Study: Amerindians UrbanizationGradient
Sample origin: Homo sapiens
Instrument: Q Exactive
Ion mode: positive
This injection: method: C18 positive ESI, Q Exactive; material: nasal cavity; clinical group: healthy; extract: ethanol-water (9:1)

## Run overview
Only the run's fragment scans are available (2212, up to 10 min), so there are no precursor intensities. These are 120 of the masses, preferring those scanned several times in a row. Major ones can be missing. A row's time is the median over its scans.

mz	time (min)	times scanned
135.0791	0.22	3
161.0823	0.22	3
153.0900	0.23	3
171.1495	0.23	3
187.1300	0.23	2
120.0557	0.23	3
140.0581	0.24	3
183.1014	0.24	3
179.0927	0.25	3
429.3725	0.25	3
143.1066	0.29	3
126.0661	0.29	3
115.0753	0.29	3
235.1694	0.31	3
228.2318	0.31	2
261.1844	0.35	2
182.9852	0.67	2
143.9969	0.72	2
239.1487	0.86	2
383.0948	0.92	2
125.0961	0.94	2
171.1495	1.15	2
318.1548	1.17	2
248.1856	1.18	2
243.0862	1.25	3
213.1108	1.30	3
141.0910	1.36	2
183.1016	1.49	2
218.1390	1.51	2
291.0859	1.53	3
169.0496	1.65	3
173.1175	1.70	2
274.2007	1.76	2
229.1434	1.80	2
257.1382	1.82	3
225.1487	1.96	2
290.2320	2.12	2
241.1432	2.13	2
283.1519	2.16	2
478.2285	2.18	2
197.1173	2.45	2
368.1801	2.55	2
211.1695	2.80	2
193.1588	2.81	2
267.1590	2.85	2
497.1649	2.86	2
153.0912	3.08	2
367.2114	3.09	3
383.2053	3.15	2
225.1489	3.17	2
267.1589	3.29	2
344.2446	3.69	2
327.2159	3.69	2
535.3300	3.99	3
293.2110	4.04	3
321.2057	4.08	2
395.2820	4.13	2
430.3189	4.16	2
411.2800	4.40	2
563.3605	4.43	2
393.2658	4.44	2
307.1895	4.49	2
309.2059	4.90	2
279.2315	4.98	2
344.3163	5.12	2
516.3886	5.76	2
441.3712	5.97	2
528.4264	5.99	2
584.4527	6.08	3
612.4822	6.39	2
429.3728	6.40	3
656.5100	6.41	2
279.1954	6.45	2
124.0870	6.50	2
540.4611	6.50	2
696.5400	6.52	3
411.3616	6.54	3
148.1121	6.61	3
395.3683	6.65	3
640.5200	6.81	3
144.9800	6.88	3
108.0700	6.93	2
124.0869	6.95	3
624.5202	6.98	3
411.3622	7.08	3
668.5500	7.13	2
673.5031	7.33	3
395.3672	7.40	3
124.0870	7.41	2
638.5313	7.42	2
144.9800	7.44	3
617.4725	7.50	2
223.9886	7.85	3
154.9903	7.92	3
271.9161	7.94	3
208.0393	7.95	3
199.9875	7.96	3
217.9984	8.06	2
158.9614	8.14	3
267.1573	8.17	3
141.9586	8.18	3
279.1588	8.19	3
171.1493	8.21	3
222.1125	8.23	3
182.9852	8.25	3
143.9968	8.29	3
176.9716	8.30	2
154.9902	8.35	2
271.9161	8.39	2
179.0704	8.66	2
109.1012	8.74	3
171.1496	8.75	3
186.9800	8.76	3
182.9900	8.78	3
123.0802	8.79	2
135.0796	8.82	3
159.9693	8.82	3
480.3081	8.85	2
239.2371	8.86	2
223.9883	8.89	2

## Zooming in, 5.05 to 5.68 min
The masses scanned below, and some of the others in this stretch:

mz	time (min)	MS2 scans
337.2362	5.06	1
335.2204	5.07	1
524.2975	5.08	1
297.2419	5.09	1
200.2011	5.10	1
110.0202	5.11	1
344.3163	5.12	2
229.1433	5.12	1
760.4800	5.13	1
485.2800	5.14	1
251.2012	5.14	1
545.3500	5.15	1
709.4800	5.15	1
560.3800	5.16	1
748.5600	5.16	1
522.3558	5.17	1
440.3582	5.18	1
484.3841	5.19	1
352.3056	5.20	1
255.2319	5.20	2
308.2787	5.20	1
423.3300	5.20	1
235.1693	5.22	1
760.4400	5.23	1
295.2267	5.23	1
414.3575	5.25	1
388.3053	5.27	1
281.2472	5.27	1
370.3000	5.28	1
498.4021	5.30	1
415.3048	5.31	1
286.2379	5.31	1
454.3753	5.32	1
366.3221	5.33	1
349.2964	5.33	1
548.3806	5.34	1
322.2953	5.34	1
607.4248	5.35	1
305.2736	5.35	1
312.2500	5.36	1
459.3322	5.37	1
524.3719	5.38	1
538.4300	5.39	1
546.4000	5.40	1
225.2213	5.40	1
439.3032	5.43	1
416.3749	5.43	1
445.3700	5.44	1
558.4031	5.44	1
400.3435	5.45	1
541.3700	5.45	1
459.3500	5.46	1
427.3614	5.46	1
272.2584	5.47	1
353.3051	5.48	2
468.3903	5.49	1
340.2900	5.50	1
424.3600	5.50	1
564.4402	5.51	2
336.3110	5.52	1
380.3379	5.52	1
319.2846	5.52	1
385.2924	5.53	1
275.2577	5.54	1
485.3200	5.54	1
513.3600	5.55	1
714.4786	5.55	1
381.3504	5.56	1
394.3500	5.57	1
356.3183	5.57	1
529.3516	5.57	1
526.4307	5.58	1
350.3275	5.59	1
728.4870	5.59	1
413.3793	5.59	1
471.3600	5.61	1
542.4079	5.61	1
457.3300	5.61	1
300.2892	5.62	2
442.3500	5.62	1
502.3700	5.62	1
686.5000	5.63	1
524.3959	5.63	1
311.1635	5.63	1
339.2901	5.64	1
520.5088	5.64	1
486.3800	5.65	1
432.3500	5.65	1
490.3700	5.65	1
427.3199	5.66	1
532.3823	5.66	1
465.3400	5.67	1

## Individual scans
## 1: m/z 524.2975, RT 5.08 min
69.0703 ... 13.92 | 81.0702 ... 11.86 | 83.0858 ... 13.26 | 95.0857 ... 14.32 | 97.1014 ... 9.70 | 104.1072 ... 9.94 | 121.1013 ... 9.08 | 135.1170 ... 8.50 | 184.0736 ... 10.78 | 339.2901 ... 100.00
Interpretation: Likely formula C24H46NO9P ([M+H]+, ion C24H47NO9P+). Likely class: Glycerophospholipids.
Peak formulas, by exact mass: 339.2901 C21H39O3+ | 184.0736 C5H15NO4P+ | 135.1170 C10H15+ | 104.1072 C5H14NO+ | 97.1014 C7H13+ | 95.0857 C7H11+ | 83.0858 C6H11+ | 81.0702 C6H9+ | 69.0703 C5H9+

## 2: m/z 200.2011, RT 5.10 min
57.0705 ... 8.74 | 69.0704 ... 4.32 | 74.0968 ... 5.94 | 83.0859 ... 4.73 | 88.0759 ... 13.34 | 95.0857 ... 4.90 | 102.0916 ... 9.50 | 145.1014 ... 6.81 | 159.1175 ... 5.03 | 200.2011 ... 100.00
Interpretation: Likely formula C12H25NO ([M+H]+, ion C12H26NO+). Likely class: Fatty Acyls.
Peak formulas, by exact mass: 200.2011 C12H26NO+ precursor | 102.0916 C5H12NO+ | 95.0857 C7H11+ | 88.0759 C4H10NO+ | 83.0859 C6H11+ | 74.0968 C4H12N+ | 69.0704 C5H9+ | 57.0705 C4H9+
Chance of each structure for C12H25NO [M+H]+: Dodecanamide, CCCCCCCCCCCC(N)=O: 38% | N,N-Dimethyldecanamide, CCCCCCCCCC(=O)N(C)C: 6% | other: 56%

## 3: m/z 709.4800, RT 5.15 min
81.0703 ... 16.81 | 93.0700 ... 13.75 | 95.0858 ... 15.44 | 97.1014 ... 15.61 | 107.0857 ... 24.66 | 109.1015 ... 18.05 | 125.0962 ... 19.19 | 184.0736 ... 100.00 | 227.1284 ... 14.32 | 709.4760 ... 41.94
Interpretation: Fragments with one fitting formula: 109.1015 C8H13+, 107.0857 C8H11+, 97.1014 C7H13+, 95.0858 C7H11+, 93.0700 C7H9+, 81.0703 C6H9+. No formula scored well. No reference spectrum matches.

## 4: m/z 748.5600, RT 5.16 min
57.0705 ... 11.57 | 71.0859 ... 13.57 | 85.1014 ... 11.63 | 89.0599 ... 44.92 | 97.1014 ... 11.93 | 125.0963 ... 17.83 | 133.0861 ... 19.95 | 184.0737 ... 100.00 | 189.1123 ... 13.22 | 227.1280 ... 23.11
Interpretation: Fragments with one fitting formula: 97.1014 C7H13+, 89.0599 C4H9O2+, 85.1014 C6H13+, 71.0859 C5H11+, 57.0705 C4H9+. Commonly read as 89.0599 (polyethylene glycol unit), though other structures fit. No formula scored well. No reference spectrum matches.

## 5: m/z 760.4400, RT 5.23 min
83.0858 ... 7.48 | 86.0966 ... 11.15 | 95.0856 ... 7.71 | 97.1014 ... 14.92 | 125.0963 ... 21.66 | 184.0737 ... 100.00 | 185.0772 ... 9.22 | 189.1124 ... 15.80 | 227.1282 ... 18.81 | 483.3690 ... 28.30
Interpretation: Fragments with one fitting formula: 97.1014 C7H13+, 95.0856 C7H11+, 86.0966 C5H12N+, 83.0858 C6H11+. No formula scored well. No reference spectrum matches.

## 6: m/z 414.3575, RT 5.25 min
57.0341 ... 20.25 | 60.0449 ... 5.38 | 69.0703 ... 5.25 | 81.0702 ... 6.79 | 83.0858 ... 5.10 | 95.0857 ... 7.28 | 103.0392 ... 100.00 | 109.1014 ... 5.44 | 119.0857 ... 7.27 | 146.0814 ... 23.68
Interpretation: Composition C24H48NO4+; not identified further.
Peak formulas, by exact mass: 146.0814 C6H12NO3+ | 119.0857 C9H11+ | 109.1014 C8H13+ | 103.0392 C4H7O3+ | 95.0857 C7H11+ | 83.0858 C6H11+ | 81.0702 C6H9+ | 69.0703 C5H9+ | 60.0449 C2H6NO+ | 57.0341 C3H5O+

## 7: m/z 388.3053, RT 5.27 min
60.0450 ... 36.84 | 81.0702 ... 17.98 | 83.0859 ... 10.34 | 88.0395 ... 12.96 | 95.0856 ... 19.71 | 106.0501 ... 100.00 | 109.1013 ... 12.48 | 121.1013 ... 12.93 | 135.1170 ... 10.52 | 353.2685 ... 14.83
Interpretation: Ion formula probably C21H42NO5+.
Peak formulas, by exact mass: 353.2685 C21H37O4+ | 135.1170 C10H15+ | 109.1013 C8H13+ | 106.0501 C3H8NO3+ | 95.0856 C7H11+ | 88.0395 C3H6NO2+ | 83.0859 C6H11+ | 81.0702 C6H9+ | 60.0450 C2H6NO+

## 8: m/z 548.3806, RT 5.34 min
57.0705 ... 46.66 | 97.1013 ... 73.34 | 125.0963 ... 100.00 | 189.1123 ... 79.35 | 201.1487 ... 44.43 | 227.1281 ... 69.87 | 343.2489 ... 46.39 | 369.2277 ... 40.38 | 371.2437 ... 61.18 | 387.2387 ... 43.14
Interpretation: Composition C28H54NO9+; not identified further.
Peak formulas, by exact mass: 387.2387 C20H35O7+ | 371.2437 C20H35O6+ | 343.2489 C19H35O5+ | 227.1281 C12H19O4+ | 201.1487 C11H21O3+ | 189.1123 C9H17O4+ | 97.1013 C7H13+ | 57.0705 C4H9+

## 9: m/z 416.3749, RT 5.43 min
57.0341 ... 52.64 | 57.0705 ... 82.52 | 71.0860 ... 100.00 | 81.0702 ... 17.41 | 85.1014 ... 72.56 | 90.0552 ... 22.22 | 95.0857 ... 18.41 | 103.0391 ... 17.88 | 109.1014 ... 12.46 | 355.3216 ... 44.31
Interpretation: Ion formula probably C24H50NO4+.
Peak formulas, by exact mass: 355.3216 C22H43O3+ | 109.1014 C8H13+ | 103.0391 C4H7O3+ | 95.0857 C7H11+ | 85.1014 C6H13+ | 81.0702 C6H9+ | 71.0860 C5H11+ | 57.0705 C4H9+ | 57.0341 C3H5O+

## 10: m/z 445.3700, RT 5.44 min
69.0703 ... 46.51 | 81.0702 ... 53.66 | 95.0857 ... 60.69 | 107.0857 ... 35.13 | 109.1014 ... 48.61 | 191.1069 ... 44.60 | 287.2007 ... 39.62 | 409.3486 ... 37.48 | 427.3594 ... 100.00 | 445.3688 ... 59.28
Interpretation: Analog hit: Ergosterol peroxide | CC(C)C(C)C=CC(C)C1CCC2C1(C)CCC1C23C=CC2(CC(O)CCC12C)OO3 | [M+H]+ | delta +16.0313 | +CH4. So [M+H]+ of C29H48O3. The scaffold is a hypothesis.
Peak formulas, by exact mass: 445.3688 C29H49O3+ precursor | 427.3594 C29H47O2+ | 409.3486 C29H45O+ | 191.1069 C12H15O2+ | 109.1014 C8H13+ | 107.0857 C8H11+ | 95.0857 C7H11+ | 81.0702 C6H9+ | 69.0703 C5H9+

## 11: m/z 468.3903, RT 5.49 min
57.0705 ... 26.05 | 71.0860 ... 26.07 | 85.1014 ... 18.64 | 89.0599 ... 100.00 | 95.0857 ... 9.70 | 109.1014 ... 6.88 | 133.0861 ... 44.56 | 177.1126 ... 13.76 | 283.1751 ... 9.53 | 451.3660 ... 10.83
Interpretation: [M+NH4]+ of C24H50O7; a weak lead is Hexaethylene glycol monododecyl ether, CCCCCCCCCCCCOCCOCCOCCOCCOCCOCCO or something close to it. Likely class: Organooxygen compounds.
Peak formulas, by exact mass: 451.3660 C24H51O7+ | 283.1751 C12H27O7+ | 109.1014 C8H13+ | 95.0857 C7H11+ | 85.1014 C6H13+ | 71.0860 C5H11+ | 57.0705 C4H9+

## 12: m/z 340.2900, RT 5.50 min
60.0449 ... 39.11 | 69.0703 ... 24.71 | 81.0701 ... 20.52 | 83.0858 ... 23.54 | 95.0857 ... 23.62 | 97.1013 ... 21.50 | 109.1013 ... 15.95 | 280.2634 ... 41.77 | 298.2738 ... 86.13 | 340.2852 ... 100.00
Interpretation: Fragments with one fitting formula: 109.1013 C8H13+, 97.1013 C7H13+, 95.0857 C7H11+, 83.0858 C6H11+, 81.0701 C6H9+, 69.0703 C5H9+, 60.0449 C2H6NO+. No formula scored well. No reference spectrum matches.

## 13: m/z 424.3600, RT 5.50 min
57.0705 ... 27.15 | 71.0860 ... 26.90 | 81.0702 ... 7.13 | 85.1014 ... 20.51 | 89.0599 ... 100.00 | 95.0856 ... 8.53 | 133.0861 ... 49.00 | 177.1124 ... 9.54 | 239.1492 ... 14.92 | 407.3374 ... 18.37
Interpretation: [M+NH4]+ of C22H46O6; a weak lead is Laureth-5, CCCCCCCCCCCCOCCOCCOCCOCCOCCO or something close to it. Likely class: Organooxygen compounds.
Peak formulas, by exact mass: 407.3374 C22H47O6+ | 239.1492 C10H23O6+ | 95.0856 C7H11+ | 85.1014 C6H13+ | 81.0702 C6H9+ | 71.0860 C5H11+ | 57.0705 C4H9+

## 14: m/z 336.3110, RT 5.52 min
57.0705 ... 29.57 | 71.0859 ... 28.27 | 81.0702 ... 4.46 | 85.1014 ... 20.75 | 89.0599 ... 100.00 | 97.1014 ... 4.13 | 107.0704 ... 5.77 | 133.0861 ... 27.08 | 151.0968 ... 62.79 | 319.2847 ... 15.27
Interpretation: [M+NH4]+ of C18H38O4; probably Triethylene Glycol Monododecyl Ether, CCCCCCCCCCCCOCCOCCOCCO or a near isomer.
Peak formulas, by exact mass: 319.2847 C18H39O4+ | 151.0968 C6H15O4+ | 107.0704 C4H11O3+ | 97.1014 C7H13+ | 85.1014 C6H13+ | 81.0702 C6H9+ | 71.0859 C5H11+ | 57.0705 C4H9+

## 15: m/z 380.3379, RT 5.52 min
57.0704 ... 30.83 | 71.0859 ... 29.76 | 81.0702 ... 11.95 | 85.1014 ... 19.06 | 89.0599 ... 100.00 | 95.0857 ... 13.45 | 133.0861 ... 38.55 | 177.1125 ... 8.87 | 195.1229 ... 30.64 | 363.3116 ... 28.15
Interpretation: [M+NH4]+ of C20H42O5; probably 3,6,9,12-Tetraoxatetracosan-1-ol, CCCCCCCCCCCCOCCOCCOCCOCCO or a near isomer. Likely class: Organooxygen compounds.
Peak formulas, by exact mass: 363.3116 C20H43O5+ | 195.1229 C8H19O5+ | 95.0857 C7H11+ | 85.1014 C6H13+ | 81.0702 C6H9+ | 71.0859 C5H11+ | 57.0704 C4H9+

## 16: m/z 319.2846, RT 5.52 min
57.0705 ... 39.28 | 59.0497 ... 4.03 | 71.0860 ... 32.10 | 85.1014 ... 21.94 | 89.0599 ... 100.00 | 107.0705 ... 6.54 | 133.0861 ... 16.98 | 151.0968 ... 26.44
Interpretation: Elutes with scan 14, and the two masses fit one molecule, C18H38O4, as [M+NH4]+ there and [M+H]+ here. Putatively Triethylene Glycol Monododecyl Ether (C18H38O4, [M+H]+): CCCCCCCCCCCCOCCOCCOCCO Chain isomers are possible.
Peak formulas, by exact mass: 151.0968 C6H15O4+ | 107.0705 C4H11O3+ | 85.1014 C6H13+ | 71.0860 C5H11+ | 57.0705 C4H9+

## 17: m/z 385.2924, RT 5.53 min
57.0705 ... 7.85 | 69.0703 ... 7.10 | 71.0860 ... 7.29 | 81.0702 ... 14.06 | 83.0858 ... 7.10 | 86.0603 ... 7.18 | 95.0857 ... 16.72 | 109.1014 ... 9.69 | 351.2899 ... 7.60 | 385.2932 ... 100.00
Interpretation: Appears at about the same time as scan 15, and together they fit one molecule, C20H42O5, as [M+NH4]+ there and [M+Na]+ here. [M+Na]+ of C20H42O5; probably 3,6,9,12-Tetraoxatetracosan-1-ol, CCCCCCCCCCCCOCCOCCOCCOCCO or a near isomer. This ion alone may not settle the call.
Peak formulas, by exact mass: 385.2932 C20H42NaO5+ precursor | 109.1014 C8H13+ | 95.0857 C7H11+ | 83.0858 C6H11+ | 81.0702 C6H9+ | 71.0860 C5H11+ | 69.0703 C5H9+ | 57.0705 C4H9+

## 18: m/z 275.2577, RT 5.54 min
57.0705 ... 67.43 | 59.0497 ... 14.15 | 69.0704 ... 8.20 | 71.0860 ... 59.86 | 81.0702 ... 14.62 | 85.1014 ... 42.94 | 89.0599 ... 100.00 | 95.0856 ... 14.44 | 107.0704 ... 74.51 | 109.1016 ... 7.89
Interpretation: [M+H]+ of C16H34O3; probably 2-(2-dodecoxyethoxy)ethanol, CCCCCCCCCCCCOCCOCCO or a near isomer. Likely class: Organooxygen compounds.
Peak formulas, by exact mass: 109.1016 C8H13+ | 107.0704 C4H11O3+ | 95.0856 C7H11+ | 85.1014 C6H13+ | 81.0702 C6H9+ | 71.0860 C5H11+ | 69.0704 C5H9+ | 59.0497 C3H7O+ | 57.0705 C4H9+

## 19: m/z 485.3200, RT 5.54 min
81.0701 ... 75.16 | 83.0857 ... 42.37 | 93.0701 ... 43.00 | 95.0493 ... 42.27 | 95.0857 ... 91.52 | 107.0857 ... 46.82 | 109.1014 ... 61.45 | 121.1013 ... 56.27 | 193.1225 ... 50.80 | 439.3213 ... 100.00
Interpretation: Fragments with one fitting formula: 109.1014 C8H13+, 107.0857 C8H11+, 95.0857 C7H11+, 93.0701 C7H9+, 83.0857 C6H11+, 81.0701 C6H9+. No formula scored well. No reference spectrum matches.

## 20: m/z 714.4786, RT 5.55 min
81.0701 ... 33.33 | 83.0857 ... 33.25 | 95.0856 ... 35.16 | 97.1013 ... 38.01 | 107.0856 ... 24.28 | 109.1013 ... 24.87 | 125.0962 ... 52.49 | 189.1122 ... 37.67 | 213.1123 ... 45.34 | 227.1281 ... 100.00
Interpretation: Ion formula probably C38H68NO11+.
Peak formulas, by exact mass: 227.1281 C12H19O4+ | 213.1123 C11H17O4+ | 189.1122 C9H17O4+ | 109.1013 C8H13+ | 107.0856 C8H11+ | 97.1013 C7H13+ | 95.0856 C7H11+ | 83.0857 C6H11+ | 81.0701 C6H9+

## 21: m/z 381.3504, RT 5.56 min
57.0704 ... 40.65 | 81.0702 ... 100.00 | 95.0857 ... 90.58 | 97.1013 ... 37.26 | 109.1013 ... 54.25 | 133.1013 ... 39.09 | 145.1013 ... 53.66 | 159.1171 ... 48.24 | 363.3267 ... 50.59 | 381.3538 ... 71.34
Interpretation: Likely formula C28H48O2 ([M+H-2H2O]+, ion C28H45+). Likely class: Steroids and steroid derivatives.
Peak formulas, by exact mass: 381.3538 C28H45+ precursor | 159.1171 C12H15+ | 145.1013 C11H13+ | 109.1013 C8H13+ | 97.1013 C7H13+ | 95.0857 C7H11+ | 81.0702 C6H9+ | 57.0704 C4H9+

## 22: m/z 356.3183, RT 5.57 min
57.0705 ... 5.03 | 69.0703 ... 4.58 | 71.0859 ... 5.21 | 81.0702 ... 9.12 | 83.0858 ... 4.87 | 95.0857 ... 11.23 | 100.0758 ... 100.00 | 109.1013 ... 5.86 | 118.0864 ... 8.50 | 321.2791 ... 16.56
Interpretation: Fragments with one fitting formula: 118.0864 C5H12NO2+, 109.1013 C8H13+, 95.0857 C7H11+, 81.0702 C6H9+, 71.0859 C5H11+, 57.0705 C4H9+. No formula scored well. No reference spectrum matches.

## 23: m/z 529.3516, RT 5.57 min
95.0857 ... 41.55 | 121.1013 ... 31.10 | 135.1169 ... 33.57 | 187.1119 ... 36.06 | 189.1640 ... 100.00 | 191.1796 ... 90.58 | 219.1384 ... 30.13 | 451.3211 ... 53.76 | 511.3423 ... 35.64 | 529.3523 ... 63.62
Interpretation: Ion formula probably C30H50NaO6+. A better scan would help confirm this.
Peak formulas, by exact mass: 529.3523 C30H50NaO6+ precursor | 511.3423 C30H48NaO5+ | 219.1384 C14H19O2+ | 191.1796 C14H23+ | 189.1640 C14H21+ | 187.1119 C13H15O+ | 135.1169 C10H15+ | 95.0857 C7H11+

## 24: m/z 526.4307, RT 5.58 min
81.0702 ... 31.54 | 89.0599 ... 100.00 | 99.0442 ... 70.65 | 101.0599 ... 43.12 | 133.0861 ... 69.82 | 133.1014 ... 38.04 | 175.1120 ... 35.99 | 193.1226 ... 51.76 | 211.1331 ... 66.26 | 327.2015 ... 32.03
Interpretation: Likely formula C27H56O8 ([M+NH4]+, ion C27H60NO8+). Likely class: Organooxygen compounds. A better scan would help confirm this.
Peak formulas, by exact mass: 327.2015 C14H31O8+ | 211.1331 C12H19O3+ | 193.1226 C12H17O2+ | 175.1120 C12H15O+ | 101.0599 C5H9O2+ | 99.0442 C5H7O2+ | 81.0702 C6H9+
Chance of each structure for C27H56O8 [M+NH4]+: CCCCCCCCCCCCCOCCOCCOCCOCCOCCOCCOCCO: 17% | CCCCCCCCCCCC(C)OCCOCCOCCOCCOCCOCCOCCO (in silico): 9% | other: 74%

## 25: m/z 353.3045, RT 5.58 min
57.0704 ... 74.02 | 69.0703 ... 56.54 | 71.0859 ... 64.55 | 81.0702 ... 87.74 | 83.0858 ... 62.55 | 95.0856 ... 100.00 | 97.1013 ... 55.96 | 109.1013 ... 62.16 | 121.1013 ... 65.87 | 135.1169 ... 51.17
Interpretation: Fragments with one fitting formula: 135.1169 C10H15+, 109.1013 C8H13+, 97.1013 C7H13+, 95.0856 C7H11+, 83.0858 C6H11+, 81.0702 C6H9+, 71.0859 C5H11+, 69.0703 C5H9+, 57.0704 C4H9+. No formula scored well. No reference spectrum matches.

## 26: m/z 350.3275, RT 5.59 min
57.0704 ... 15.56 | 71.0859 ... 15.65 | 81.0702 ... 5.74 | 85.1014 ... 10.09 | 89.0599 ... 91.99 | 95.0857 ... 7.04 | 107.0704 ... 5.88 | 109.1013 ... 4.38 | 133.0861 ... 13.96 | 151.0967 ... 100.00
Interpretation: [M+NH4]+ of C19H40O4; a weak lead is 2-[2-(2-tridecoxyethoxy)ethoxy]ethanol, CCCCCCCCCCCCCOCCOCCOCCO or something close to it. Likely class: Organooxygen compounds.
Peak formulas, by exact mass: 151.0967 C6H15O4+ | 109.1013 C8H13+ | 107.0704 C4H11O3+ | 95.0857 C7H11+ | 85.1014 C6H13+ | 81.0702 C6H9+ | 71.0859 C5H11+ | 57.0704 C4H9+

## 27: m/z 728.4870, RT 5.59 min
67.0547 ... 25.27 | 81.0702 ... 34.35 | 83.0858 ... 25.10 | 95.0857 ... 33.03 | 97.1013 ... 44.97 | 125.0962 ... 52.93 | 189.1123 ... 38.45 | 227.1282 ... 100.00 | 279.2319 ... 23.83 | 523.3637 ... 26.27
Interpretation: Ranked ion formulas (unconfirmed): C39H71NO9P+, score 0.51. If right, neutral C39H70NO9P, [M+H]+. Under C39H71NO9P+: fragment formulas: 279.2319 C18H31O2+, 227.1282 C12H19O4+, 189.1123 C9H17O4+, 97.1013 C7H13+, 95.0857 C7H11+, 83.0858 C6H11+, 81.0702 C6H9+, 67.0547 C5H7+. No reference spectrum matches.

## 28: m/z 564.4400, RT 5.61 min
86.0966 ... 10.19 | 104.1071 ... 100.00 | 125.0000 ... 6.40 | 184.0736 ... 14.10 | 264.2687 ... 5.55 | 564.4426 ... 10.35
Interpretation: Likely formula C30H62NO6P ([M+H]+, ion C30H63NO6P+). Likely class: Glycerophospholipids.
Peak formulas, by exact mass: 564.4426 C30H63NO6P+ precursor | 264.2687 C18H34N+ | 184.0736 C5H15NO4P+ | 125.0000 C2H6O4P+ | 104.1071 C5H14NO+ | 86.0966 C5H12N+

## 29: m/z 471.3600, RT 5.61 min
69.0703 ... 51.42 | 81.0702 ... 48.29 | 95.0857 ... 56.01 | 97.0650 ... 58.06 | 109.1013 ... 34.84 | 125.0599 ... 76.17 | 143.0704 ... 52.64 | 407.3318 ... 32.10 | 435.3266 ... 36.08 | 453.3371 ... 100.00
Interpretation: Fragments with one fitting formula: 109.1013 C8H13+, 97.0650 C6H9O+, 95.0857 C7H11+, 81.0702 C6H9+, 69.0703 C5H9+. No formula scored well. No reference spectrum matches.

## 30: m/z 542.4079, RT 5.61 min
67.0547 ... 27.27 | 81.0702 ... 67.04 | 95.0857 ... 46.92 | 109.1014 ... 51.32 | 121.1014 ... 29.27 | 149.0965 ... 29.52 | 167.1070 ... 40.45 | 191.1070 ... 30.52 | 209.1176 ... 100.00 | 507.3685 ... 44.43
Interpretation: Ion formula probably C30H56NO7+. A better scan would help confirm this.
Peak formulas, by exact mass: 507.3685 C30H51O6+ | 209.1176 C12H17O3+ | 191.1070 C12H15O2+ | 167.1070 C10H15O2+ | 149.0965 C10H13O+ | 109.1014 C8H13+ | 95.0857 C7H11+ | 81.0702 C6H9+ | 67.0547 C5H7+
Chance of each structure for C30H52O7 [M+NH4]+: Cubensic acid, CCC(C)CC(C=C(C)C(O)C(C)C=CC(O)C(C)C=CC(O)C(C)C=C(C)C(O)C(C)C(=O)O)CO: 8% | C=CC(C=C(O)C(O)C(C)C=CC(O)C(C)CCC(O)C(C)C=C(C)C(O)C(C)C(=O)O)CC(C)CC: 8% | other: 84%

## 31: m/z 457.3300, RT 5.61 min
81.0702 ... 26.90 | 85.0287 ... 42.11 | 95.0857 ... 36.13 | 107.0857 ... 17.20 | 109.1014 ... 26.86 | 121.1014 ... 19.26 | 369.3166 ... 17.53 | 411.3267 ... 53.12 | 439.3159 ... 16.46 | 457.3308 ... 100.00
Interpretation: Ion formula probably C29H45O4+. This ion alone may not settle the call.
Peak formulas, by exact mass: 457.3308 C29H45O4+ precursor | 411.3267 C28H43O2+ | 369.3166 C26H41O+ | 109.1014 C8H13+ | 107.0857 C8H11+ | 95.0857 C7H11+ | 85.0287 C4H5O2+ | 81.0702 C6H9+

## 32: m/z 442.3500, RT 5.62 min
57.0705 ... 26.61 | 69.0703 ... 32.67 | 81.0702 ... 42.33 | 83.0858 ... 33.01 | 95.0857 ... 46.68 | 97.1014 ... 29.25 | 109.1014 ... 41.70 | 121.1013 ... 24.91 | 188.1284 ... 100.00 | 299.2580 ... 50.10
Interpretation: Ion formula probably C25H48NO5+. A better scan would help confirm this.
Peak formulas, by exact mass: 299.2580 C18H35O3+ | 188.1284 C9H18NO3+ | 109.1014 C8H13+ | 97.1014 C7H13+ | 95.0857 C7H11+ | 83.0858 C6H11+ | 81.0702 C6H9+ | 69.0703 C5H9+ | 57.0705 C4H9+

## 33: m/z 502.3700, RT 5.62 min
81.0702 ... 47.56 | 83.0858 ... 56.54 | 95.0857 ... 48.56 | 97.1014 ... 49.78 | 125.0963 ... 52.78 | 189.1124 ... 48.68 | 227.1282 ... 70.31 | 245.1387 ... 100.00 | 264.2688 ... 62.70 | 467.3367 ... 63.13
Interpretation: Fragments with one fitting formula: 97.1014 C7H13+, 95.0857 C7H11+, 83.0858 C6H11+, 81.0702 C6H9+. No formula scored well. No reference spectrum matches.

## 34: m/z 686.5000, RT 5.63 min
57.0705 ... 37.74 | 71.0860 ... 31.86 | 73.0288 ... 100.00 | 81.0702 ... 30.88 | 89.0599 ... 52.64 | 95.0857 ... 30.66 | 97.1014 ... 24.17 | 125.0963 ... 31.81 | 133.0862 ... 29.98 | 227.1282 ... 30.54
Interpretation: Fragments with one fitting formula: 97.1014 C7H13+, 95.0857 C7H11+, 89.0599 C4H9O2+, 81.0702 C6H9+, 73.0288 C3H5O2+, 71.0860 C5H11+, 57.0705 C4H9+. Commonly read as 89.0599 (polyethylene glycol unit), though other structures fit. No formula scored well. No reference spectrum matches.

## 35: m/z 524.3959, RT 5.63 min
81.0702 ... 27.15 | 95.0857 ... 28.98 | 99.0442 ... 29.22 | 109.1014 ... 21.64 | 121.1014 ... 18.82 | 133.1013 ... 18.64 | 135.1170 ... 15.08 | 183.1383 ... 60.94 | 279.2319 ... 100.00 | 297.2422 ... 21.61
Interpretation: Ion formula probably C30H54NO6+. This ion alone may not settle the call.
Peak formulas, by exact mass: 297.2422 C18H33O3+ | 279.2319 C18H31O2+ | 183.1383 C11H19O2+ | 135.1170 C10H15+ | 109.1014 C8H13+ | 99.0442 C5H7O2+ | 95.0857 C7H11+ | 81.0702 C6H9+

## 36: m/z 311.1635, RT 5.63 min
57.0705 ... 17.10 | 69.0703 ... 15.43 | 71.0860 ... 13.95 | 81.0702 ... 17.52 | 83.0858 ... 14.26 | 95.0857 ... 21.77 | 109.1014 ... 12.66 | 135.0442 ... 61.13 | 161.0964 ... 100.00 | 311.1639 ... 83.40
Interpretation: [M+H]+ of C20H22O3; best candidate, uncertain: Avobenzone, COc1ccc(C(=O)CC(=O)c2ccc(C(C)(C)C)cc2)cc1.
Peak formulas, by exact mass: 311.1639 C20H23O3+ precursor | 161.0964 C11H13O+ | 135.0442 C8H7O2+ | 109.1014 C8H13+ | 95.0857 C7H11+ | 83.0858 C6H11+ | 81.0702 C6H9+ | 71.0860 C5H11+ | 69.0703 C5H9+ | 57.0705 C4H9+
Chance of each structure for C20H22O3 [M+H]+: Avobenzone, COc1ccc(C(=O)CC(=O)c2ccc(C(C)(C)C)cc2)cc1: 53% | other: 47%

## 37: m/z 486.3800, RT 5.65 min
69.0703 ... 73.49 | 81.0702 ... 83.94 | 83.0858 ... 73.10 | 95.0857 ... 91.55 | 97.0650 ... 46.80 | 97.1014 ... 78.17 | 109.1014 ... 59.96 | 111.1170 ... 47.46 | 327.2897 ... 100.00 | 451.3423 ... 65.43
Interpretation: Ion formula probably C27H52NO6+.
Peak formulas, by exact mass: 451.3423 C27H47O5+ | 327.2897 C20H39O3+ | 111.1170 C8H15+ | 109.1014 C8H13+ | 97.1014 C7H13+ | 97.0650 C6H9O+ | 95.0857 C7H11+ | 83.0858 C6H11+ | 81.0702 C6H9+ | 69.0703 C5H9+

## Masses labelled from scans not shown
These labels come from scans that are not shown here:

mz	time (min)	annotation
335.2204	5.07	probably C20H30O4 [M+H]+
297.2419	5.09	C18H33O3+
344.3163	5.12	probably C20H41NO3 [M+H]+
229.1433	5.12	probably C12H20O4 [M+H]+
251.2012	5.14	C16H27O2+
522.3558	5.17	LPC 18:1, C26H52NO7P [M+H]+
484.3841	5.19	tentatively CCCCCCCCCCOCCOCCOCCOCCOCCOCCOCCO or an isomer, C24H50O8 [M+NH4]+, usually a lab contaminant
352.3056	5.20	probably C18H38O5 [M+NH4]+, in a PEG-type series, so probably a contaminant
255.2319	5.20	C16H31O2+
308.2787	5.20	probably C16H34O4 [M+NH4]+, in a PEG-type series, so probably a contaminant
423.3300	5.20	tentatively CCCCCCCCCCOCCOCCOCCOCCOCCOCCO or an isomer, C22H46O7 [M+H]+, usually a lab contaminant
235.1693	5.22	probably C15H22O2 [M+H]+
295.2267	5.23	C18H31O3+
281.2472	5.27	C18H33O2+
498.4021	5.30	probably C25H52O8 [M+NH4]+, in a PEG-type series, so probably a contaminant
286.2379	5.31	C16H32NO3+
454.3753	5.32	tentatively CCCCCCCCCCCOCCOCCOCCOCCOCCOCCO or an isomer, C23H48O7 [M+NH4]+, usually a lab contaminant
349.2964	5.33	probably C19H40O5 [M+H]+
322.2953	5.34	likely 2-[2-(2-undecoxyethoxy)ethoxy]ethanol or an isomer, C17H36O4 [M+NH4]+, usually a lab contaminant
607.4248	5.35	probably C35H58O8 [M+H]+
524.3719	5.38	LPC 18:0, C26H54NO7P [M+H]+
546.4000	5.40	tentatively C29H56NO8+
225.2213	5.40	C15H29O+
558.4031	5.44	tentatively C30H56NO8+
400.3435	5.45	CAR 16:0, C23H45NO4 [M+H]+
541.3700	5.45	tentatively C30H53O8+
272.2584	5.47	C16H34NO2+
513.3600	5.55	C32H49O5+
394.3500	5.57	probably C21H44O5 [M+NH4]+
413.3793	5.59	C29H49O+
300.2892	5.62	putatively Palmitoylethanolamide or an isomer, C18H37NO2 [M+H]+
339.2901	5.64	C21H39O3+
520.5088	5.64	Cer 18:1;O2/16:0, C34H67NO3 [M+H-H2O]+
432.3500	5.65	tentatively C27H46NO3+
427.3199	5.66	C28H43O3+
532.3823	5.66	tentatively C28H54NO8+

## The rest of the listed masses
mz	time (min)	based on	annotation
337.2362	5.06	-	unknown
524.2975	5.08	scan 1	probably C24H46NO9P [M+H]+
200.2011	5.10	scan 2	probably C12H25NO [M+H]+
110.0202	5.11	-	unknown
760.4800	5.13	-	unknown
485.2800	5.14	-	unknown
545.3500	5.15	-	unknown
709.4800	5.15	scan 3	unknown
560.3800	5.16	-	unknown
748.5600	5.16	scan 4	unknown
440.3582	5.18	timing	probably [M+NH4]+ of the molecule that gives 423.3300 (tentatively CCCCCCCCCCOCCOCCOCCOCCOCCOCCO or an isomer), usually a lab contaminant
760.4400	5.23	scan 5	unknown
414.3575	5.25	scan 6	C24H48NO4+
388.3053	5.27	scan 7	tentatively C21H42NO5+
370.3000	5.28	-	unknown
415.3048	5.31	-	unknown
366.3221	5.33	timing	probably [M+NH4]+ of the molecule that gives 349.2964 (C19H40O5)
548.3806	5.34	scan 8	C28H54NO9+
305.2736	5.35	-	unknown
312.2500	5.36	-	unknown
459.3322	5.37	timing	probably [M+Na]+ of the molecule that gives 454.3753 (tentatively CCCCCCCCCCCOCCOCCOCCOCCOCCOCCO or an isomer), usually a lab contaminant
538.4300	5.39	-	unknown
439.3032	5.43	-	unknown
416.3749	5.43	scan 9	tentatively C24H50NO4+
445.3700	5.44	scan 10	probably C29H48O3 [M+H]+
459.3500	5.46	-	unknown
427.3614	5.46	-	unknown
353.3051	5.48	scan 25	unknown
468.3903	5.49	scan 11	tentatively Hexaethylene glycol monododecyl ether or an isomer, C24H50O7 [M+NH4]+, usually a lab contaminant
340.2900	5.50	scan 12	unknown
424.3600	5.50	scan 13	tentatively Laureth-5 or an isomer, C22H46O6 [M+NH4]+, usually a lab contaminant
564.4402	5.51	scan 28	probably C30H62NO6P [M+H]+
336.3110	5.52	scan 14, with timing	probably [M+NH4]+ of the molecule that gives 319.2846 (putatively Triethylene Glycol Monododecyl Ether or an isomer), usually a lab contaminant
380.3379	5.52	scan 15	likely 3,6,9,12-Tetraoxatetracosan-1-ol or an isomer, C20H42O5 [M+NH4]+, usually a lab contaminant
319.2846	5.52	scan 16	putatively Triethylene Glycol Monododecyl Ether or an isomer, C18H38O4 [M+H]+, usually a lab contaminant
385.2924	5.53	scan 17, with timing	probably [M+Na]+ of the molecule that gives 380.3379 (likely 3,6,9,12-Tetraoxatetracosan-1-ol or an isomer), usually a lab contaminant
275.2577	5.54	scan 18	likely 2-(2-dodecoxyethoxy)ethanol or an isomer, C16H34O3 [M+H]+, usually a lab contaminant
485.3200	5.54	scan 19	unknown
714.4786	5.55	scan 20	tentatively C38H68NO11+
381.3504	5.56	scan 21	probably C28H48O2 [M+H-2H2O]+
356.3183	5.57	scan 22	unknown
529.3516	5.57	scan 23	tentatively C30H50NaO6+
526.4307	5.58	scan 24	probably C27H56O8 [M+NH4]+
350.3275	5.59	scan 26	tentatively 2-[2-(2-tridecoxyethoxy)ethoxy]ethanol or an isomer, C19H40O4 [M+NH4]+, usually a lab contaminant
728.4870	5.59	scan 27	unknown
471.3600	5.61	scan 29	unknown
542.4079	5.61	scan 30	tentatively C30H56NO7+
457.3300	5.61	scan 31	tentatively C29H45O4+
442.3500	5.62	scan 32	tentatively C25H48NO5+
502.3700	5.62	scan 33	unknown
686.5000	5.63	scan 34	unknown
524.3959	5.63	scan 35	tentatively C30H54NO6+
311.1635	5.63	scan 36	tentatively Avobenzone, C20H22O3 [M+H]+
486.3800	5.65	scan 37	tentatively C27H52NO6+
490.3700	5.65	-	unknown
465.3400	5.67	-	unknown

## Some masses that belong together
- At 5.20 min, 2 masses probably come from one molecule, tentatively CCCCCCCCCCOCCOCCOCCOCCOCCOCCO or an isomer (C22H46O7), usually a lab contaminant: 423.3300 [M+H]+ and 440.3582 [M+NH4]+.
- At 5.32 min, 2 masses probably come from one molecule, tentatively CCCCCCCCCCCOCCOCCOCCOCCOCCOCCO or an isomer (C23H48O7), usually a lab contaminant: 454.3753 [M+NH4]+ and 459.3322 [M+Na]+.
- At 5.33 min, 2 masses probably come from one molecule, C19H40O5: 349.2964 [M+H]+ and 366.3221 [M+NH4]+.
- At 5.52 min, 2 masses probably come from one molecule, likely 3,6,9,12-Tetraoxatetracosan-1-ol or an isomer (C20H42O5), usually a lab contaminant: 380.3379 [M+NH4]+ and 385.2924 [M+Na]+.
- At 5.52 min, 2 masses probably come from one molecule, putatively Triethylene Glycol Monododecyl Ether or an isomer (C18H38O4), usually a lab contaminant: 319.2846 [M+H]+ and 336.3110 [M+NH4]+.